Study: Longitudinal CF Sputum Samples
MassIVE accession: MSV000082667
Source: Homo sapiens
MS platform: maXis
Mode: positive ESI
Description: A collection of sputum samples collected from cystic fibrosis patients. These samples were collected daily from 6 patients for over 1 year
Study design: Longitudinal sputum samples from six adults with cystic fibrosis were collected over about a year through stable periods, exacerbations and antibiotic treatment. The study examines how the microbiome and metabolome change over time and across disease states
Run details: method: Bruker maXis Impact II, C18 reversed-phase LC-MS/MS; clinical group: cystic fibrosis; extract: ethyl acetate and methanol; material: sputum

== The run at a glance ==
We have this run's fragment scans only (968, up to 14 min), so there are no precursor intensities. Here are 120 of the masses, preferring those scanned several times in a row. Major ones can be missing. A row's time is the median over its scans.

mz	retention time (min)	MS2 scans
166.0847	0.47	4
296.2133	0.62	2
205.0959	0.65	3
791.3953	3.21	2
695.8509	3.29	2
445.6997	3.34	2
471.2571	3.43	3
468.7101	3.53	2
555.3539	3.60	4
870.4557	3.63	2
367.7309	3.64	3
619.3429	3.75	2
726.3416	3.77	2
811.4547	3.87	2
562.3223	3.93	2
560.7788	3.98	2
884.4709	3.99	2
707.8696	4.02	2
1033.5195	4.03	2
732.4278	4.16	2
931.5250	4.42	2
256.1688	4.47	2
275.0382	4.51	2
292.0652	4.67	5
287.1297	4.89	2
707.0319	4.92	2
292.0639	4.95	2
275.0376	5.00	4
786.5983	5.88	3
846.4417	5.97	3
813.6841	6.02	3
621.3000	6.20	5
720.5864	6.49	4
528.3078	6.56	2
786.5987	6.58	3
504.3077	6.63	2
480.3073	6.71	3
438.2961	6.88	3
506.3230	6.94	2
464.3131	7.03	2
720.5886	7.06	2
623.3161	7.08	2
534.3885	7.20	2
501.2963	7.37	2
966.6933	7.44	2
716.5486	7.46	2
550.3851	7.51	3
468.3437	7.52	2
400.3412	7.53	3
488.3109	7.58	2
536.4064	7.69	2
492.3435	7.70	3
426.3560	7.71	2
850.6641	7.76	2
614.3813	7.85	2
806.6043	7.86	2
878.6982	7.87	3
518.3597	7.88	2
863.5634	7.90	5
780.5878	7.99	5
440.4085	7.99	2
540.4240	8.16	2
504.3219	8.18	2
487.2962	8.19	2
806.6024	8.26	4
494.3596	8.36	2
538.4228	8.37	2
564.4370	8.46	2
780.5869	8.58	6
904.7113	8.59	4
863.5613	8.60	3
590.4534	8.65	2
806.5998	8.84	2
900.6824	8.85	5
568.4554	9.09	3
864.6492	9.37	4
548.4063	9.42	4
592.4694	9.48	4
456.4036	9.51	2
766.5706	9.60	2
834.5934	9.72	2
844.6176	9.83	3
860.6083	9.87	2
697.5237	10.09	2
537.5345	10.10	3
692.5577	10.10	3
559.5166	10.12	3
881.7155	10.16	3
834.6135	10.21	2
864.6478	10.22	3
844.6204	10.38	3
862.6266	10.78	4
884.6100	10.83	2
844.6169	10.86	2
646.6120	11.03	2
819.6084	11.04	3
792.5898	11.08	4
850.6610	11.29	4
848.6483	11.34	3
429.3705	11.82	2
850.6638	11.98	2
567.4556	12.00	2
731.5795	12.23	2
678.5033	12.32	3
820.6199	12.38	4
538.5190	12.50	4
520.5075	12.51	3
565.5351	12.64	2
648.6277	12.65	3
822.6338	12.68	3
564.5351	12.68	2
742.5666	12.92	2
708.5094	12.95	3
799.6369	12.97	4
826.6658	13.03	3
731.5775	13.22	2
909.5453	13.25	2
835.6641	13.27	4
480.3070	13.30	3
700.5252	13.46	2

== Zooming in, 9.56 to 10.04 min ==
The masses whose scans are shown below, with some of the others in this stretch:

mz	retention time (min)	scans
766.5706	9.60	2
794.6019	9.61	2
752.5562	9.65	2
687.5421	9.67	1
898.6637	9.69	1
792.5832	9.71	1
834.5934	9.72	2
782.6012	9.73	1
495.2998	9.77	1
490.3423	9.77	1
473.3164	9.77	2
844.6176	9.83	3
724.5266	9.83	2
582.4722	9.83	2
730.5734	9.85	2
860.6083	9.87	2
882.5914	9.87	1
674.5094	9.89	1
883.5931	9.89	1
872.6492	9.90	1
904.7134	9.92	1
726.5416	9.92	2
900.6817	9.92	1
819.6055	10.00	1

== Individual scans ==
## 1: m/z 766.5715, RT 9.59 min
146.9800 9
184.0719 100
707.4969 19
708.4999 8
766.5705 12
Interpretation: Ion formula C44H81NO7P+; adduct and structure open. Likely class: Glycerophospholipids.
Annotated peaks: 707.4969: C41H72O7P+ loss of C3H9N; 766.5705: C44H81NO7P+ (precursor)

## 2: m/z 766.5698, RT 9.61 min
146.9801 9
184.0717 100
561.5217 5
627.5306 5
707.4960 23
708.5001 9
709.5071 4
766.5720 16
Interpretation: Ion formula C44H81NO7P+; adduct and structure open. Likely class: Glycerophospholipids.
Annotated peaks: 627.5306: C41H71O4+; 707.4960: C41H72O7P+ loss of C3H9N; 709.5071: C41H74O7P+ loss of C3H7N; 766.5720: C44H81NO7P+ (precursor)

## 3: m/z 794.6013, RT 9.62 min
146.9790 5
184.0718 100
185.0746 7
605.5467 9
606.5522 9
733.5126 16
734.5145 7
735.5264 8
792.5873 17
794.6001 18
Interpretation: Likely the lipid PC O-38:5 (C46H84NO7P, [M+H]+). This scan alone may not settle the call.
Annotated peaks: 605.5467: C39H73O4+; 735.5264: C43H76O7P+ loss of C3H9N; 794.6001: C46H85NO7P+ (precursor)

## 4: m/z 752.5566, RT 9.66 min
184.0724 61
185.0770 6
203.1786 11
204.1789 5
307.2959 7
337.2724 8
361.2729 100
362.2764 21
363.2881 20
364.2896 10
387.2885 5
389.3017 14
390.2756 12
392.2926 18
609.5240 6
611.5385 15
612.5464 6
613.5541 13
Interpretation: Ion formula C43H79NO7P+; adduct and structure open. Likely class: Glycerophospholipids.
Annotated peaks: 203.1786: C15H23+; 307.2959: C21H39O+; 337.2724: C21H37O3+; 363.2881: C23H39O3+; 389.3017: C25H41O3+; 392.2926: C27H38NO+; 611.5385: C41H71O3+; 613.5541: C41H73O3+

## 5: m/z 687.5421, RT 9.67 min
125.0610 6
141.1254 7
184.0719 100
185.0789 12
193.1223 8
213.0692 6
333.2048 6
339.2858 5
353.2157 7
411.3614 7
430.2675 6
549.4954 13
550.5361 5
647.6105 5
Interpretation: Lipid: SM 33:2;O2 (C38H75N2O6P, [M+H]+).
Annotated peaks: 141.1254: C9H17O+; 339.2858: C21H39O3+; 353.2157: C15H34N2O5P+; 430.2675: C22H41NO5P+

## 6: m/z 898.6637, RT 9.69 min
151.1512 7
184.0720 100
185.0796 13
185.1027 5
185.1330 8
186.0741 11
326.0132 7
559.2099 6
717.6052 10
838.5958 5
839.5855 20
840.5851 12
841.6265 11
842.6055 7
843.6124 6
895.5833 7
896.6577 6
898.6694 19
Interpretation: Best ion formula, uncertain: C54H93NO7P+.
Annotated peaks: 185.0796: C9H13O4+; 186.0741: C8H12NO4+; 839.5855: C51H84O7P+ loss of C3H9N; 840.5851: C50H83NO7P+ loss of C4H10; 841.6265: C51H88NO6P+•; 898.6694: C54H93NO7P+ (precursor)

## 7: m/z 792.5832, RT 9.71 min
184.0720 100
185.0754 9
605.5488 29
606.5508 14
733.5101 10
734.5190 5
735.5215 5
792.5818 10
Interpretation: A weak lead: PC O-38:6, C46H82NO7P, [M+H]+. This scan alone may not settle the call.
Annotated peaks: 733.5101: C43H74O7P+ loss of C3H9N; 735.5215: C43H76O7P+ loss of C3H7N; 792.5818: C46H83NO7P+ (precursor)

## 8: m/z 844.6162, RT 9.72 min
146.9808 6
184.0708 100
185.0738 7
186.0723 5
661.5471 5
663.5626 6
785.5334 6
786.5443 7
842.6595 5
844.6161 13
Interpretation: Best ion formula, uncertain: C48H88NNaO7P+.
Annotated peaks: 146.9808: C2H5NaO4P+; 186.0723: C6H13NNaO4+; 785.5334: C45H79NaO7P+ loss of C3H9N; 844.6161: C48H88NNaO7P+ (precursor)

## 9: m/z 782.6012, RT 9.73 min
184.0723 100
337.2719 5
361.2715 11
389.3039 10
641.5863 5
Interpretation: Best ion formula, uncertain: C45H85NO7P+. Likely class: Glycerophospholipids.
Annotated peaks: 337.2719: C21H37O3+; 361.2715: C23H37O3+

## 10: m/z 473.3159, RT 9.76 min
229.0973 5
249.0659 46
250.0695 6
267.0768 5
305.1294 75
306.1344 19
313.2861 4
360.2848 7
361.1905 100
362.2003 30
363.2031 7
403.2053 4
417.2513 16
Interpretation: Likely formula C29H45O3P ([M+H]+, ion C29H46O3P+). Likely class: Benzene and substituted derivatives.
Structure candidates for C29H45O3P [M+H]+, most likely first: CC(C)(C)c1ccc(OP(C)(=O)Oc2ccc(C(C)(C)C)cc2C(C)(C)C)c(C(C)(C)C)c1, p=25%; bis(2,4-ditert-butylphenyl) methyl phosphite, COP(Oc1ccc(C(C)(C)C)cc1C(C)(C)C)Oc1ccc(C(C)(C)C)cc1C(C)(C)C, p=14%; Cc1cc(C(C)(C)C)c(OP(O)Oc2ccc(C(C)(C)C)cc2C(C)(C)C)c(C(C)(C)C)c1, p=11%; none of these, p=50%
Annotated peaks: 229.0973: C11H18O3P+; 249.0659: C13H14O3P+; 305.1294: C17H22O3P+; 313.2861: C23H37+; 361.1905: C21H30O3P+; 417.2513: C25H38O3P+ loss of C4H8

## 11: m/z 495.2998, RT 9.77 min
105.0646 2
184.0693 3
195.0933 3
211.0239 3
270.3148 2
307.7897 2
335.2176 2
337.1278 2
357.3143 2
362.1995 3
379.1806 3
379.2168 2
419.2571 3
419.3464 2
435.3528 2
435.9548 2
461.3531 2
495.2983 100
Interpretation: Appears at about the same time as scan 10, and the two masses fit one molecule, C29H45O3P, as [M+H]+ there and [M+Na]+ here. The ion is then C29H45NaO3P+.

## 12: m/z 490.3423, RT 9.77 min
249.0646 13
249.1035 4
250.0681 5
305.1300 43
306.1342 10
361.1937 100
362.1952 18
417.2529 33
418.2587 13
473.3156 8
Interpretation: Elutes with scan 10, and the two masses fit one molecule, C29H45O3P, as [M+H]+ there and [M+NH4]+ here. That would make the ion C29H49NO3P+.

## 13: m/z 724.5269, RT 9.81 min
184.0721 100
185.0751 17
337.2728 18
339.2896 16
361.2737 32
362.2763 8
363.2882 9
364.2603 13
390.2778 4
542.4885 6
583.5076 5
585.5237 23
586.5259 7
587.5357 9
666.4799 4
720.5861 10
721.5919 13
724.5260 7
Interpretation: Ion formula C41H75NO7P+; adduct and structure open. Likely class: Glycerophospholipids.
Annotated peaks: 339.2896: C24H37N+•; 361.2737: C26H35N+•; 390.2778: C27H36NO+; 542.4885: C36H64NO2+; 583.5076: C39H67O3+; 587.5357: C39H71O3+; 666.4799: C38H69NO6P+ loss of C3H6O; 724.5260: C41H75NO7P+ (precursor)

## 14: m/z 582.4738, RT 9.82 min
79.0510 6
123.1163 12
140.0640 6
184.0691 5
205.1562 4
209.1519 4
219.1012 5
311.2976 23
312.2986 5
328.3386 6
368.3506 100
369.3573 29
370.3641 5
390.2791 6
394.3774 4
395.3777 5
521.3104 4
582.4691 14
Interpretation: Best ion formula, uncertain: C34H64NO6+. This scan alone may not settle the call.
Annotated peaks: 123.1163: C9H15+; 205.1562: C14H21O+; 209.1519: C13H21O2+; 219.1012: C13H15O3+; 368.3506: C23H46NO2+; 370.3641: C23H48NO2+; 390.2791: C20H40NO6+; 582.4691: C34H64NO6+ (precursor)

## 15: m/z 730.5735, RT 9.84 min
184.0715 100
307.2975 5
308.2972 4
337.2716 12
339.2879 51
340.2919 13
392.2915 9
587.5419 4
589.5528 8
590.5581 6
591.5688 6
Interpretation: Ion formula C41H81NO7P+; adduct and structure open. Likely class: Glycerophospholipids.
Annotated peaks: 307.2975: C21H39O+; 337.2716: C21H37O3+; 339.2879: C21H39O3+; 589.5528: C39H73O3+; 590.5581: C35H77NO3P+; 591.5688: C39H75O3+

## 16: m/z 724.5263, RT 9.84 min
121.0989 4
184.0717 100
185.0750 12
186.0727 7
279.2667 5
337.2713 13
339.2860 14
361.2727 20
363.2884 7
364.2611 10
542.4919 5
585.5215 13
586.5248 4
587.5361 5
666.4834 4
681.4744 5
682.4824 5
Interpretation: Ion formula C41H75NO7P+; adduct and structure open. Likely class: Glycerophospholipids.
Annotated peaks: 279.2667: C19H35O+; 337.2713: C21H37O3+; 339.2860: C21H39O3+; 364.2611: C25H34NO+; 585.5215: C39H69O3+; 587.5361: C39H71O3+; 666.4834: C38H69NO6P+ loss of C3H6O

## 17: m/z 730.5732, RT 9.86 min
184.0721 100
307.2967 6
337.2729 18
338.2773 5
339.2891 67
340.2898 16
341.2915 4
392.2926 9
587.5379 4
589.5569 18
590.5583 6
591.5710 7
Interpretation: Ion formula C41H81NO7P+; adduct and structure open. Likely class: Glycerophospholipids.
Annotated peaks: 307.2967: C21H39O+; 339.2891: C24H37N+•; 392.2926: C27H38NO+; 587.5379: C39H71O3+

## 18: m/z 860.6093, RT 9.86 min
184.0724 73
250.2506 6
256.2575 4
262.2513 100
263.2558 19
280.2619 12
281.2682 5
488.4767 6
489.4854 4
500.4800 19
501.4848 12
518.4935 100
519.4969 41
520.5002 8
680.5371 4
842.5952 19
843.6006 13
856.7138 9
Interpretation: C46H85NO13, [M+H]+: Hex2Cer 18:2;O2/16:0 or an isomer (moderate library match). Belongs to dihexosylceramide.
Annotated peaks: 250.2506: C17H32N+; 262.2513: C18H32N+; 280.2619: C18H34NO+; 488.4767: C33H62NO+; 500.4800: C34H62NO+; 501.4848: C31H65O4+; 842.5952: C46H84NO12+ loss of H2O

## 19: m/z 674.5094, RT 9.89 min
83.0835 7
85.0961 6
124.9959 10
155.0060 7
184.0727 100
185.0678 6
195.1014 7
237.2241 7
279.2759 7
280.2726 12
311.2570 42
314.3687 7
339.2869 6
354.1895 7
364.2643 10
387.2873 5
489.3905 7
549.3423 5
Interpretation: Best ion formula, uncertain: C37H73NO7P+. Likely class: Glycerophospholipids.
Annotated peaks: 311.2570: C19H35O3+; 339.2869: C21H39O3+

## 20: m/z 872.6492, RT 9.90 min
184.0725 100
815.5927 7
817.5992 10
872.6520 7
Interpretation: Best ion formula, uncertain: C50H92NNaO7P+. Another ion of the same compound would help confirm this.

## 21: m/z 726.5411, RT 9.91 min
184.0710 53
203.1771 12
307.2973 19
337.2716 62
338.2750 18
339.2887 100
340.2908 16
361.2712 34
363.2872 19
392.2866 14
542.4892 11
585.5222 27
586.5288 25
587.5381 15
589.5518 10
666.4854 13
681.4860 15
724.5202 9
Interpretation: Best ion formula, uncertain: C41H77NO7P+. Likely class: Glycerophospholipids.
Annotated peaks: 203.1771: C15H23+; 307.2973: C21H39O+; 337.2716: C21H37O3+; 361.2712: C23H37O3+; 363.2872: C23H39O3+; 392.2866: C20H43NO4P+; 542.4892: C36H64NO2+; 585.5222: C39H69O3+; 586.5288: C35H73NO3P+; 587.5381: C39H71O3+; 589.5518: C39H73O3+

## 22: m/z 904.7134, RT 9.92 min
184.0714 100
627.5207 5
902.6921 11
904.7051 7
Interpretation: Likely formula C54H98NO7P ([M+H]+, ion C54H99NO7P+). Likely class: Glycerophospholipids.

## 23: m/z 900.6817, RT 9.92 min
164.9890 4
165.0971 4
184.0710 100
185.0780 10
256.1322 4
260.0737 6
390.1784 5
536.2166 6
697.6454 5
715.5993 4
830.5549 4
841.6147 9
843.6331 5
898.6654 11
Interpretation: Likely the lipid PC O-46:8 (C54H94NO7P, [M+H]+). This scan alone may not settle the call.
Annotated peaks: 185.0780: C9H13O4+; 256.1322: C16H18NO2+; 390.1784: C21H29NO4P+; 697.6454: C47H85O3+

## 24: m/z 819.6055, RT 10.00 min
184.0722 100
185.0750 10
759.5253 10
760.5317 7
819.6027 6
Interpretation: Likely the lipid PC O-40:7 (C48H84NO7P, [M+H]+). What was isolated is the M+1 isotope of that ion.

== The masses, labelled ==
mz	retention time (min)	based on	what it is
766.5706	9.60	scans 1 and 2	C44H81NO7P+
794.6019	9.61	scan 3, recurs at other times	likely PC O-38:5, C46H84NO7P [M+H]+ (perhaps background, or a peak's tail)
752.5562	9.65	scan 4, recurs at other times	C43H79NO7P+ (perhaps background, or a peak's tail)
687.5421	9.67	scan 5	SM 33:2;O2, C38H75N2O6P [M+H]+
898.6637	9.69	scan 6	tentatively C54H93NO7P+
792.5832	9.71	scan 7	tentatively PC O-38:6, C46H82NO7P [M+H]+
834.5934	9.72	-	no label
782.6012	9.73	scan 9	tentatively C45H85NO7P+
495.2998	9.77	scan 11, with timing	probably [M+Na]+ of the molecule that gives 473.3164 (C29H45O3P)
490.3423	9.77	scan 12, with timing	probably [M+NH4]+ of the molecule that gives 473.3164 (C29H45O3P)
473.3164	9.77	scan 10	probably C29H45O3P [M+H]+
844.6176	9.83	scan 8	tentatively C48H88NNaO7P+
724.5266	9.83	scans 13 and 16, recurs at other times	C41H75NO7P+ (perhaps background, or a peak's tail)
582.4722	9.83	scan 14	tentatively C34H64NO6+
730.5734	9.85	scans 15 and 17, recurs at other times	C41H81NO7P+ (perhaps background, or a peak's tail)
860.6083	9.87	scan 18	tentatively Hex2Cer 18:2;O2/16:0 or an isomer, C46H85NO13 [M+H]+
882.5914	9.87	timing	probably [M+Na]+ of the molecule that gives 860.6083 (tentatively Hex2Cer 18:2;O2/16:0 or an isomer)
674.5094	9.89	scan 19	tentatively C37H73NO7P+
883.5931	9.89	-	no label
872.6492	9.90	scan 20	tentatively C50H92NNaO7P+
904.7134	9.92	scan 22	probably C54H98NO7P [M+H]+
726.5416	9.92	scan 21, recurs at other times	tentatively C41H77NO7P+ (perhaps background, or a peak's tail)
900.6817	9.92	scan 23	likely PC O-46:8, C54H94NO7P [M+H]+
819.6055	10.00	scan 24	perhaps an isotope peak of C48H85NO7P+

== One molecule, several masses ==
- At 9.77 min, 3 masses probably come from one molecule, C29H45O3P: 473.3164 [M+H]+, 495.2998 [M+Na]+ and 490.3423 [M+NH4]+.
- At 9.87 min, 2 masses probably come from one molecule, tentatively Hex2Cer 18:2;O2/16:0 or an isomer (C46H85NO13): 860.6083 [M+H]+ and 882.5914 [M+Na]+.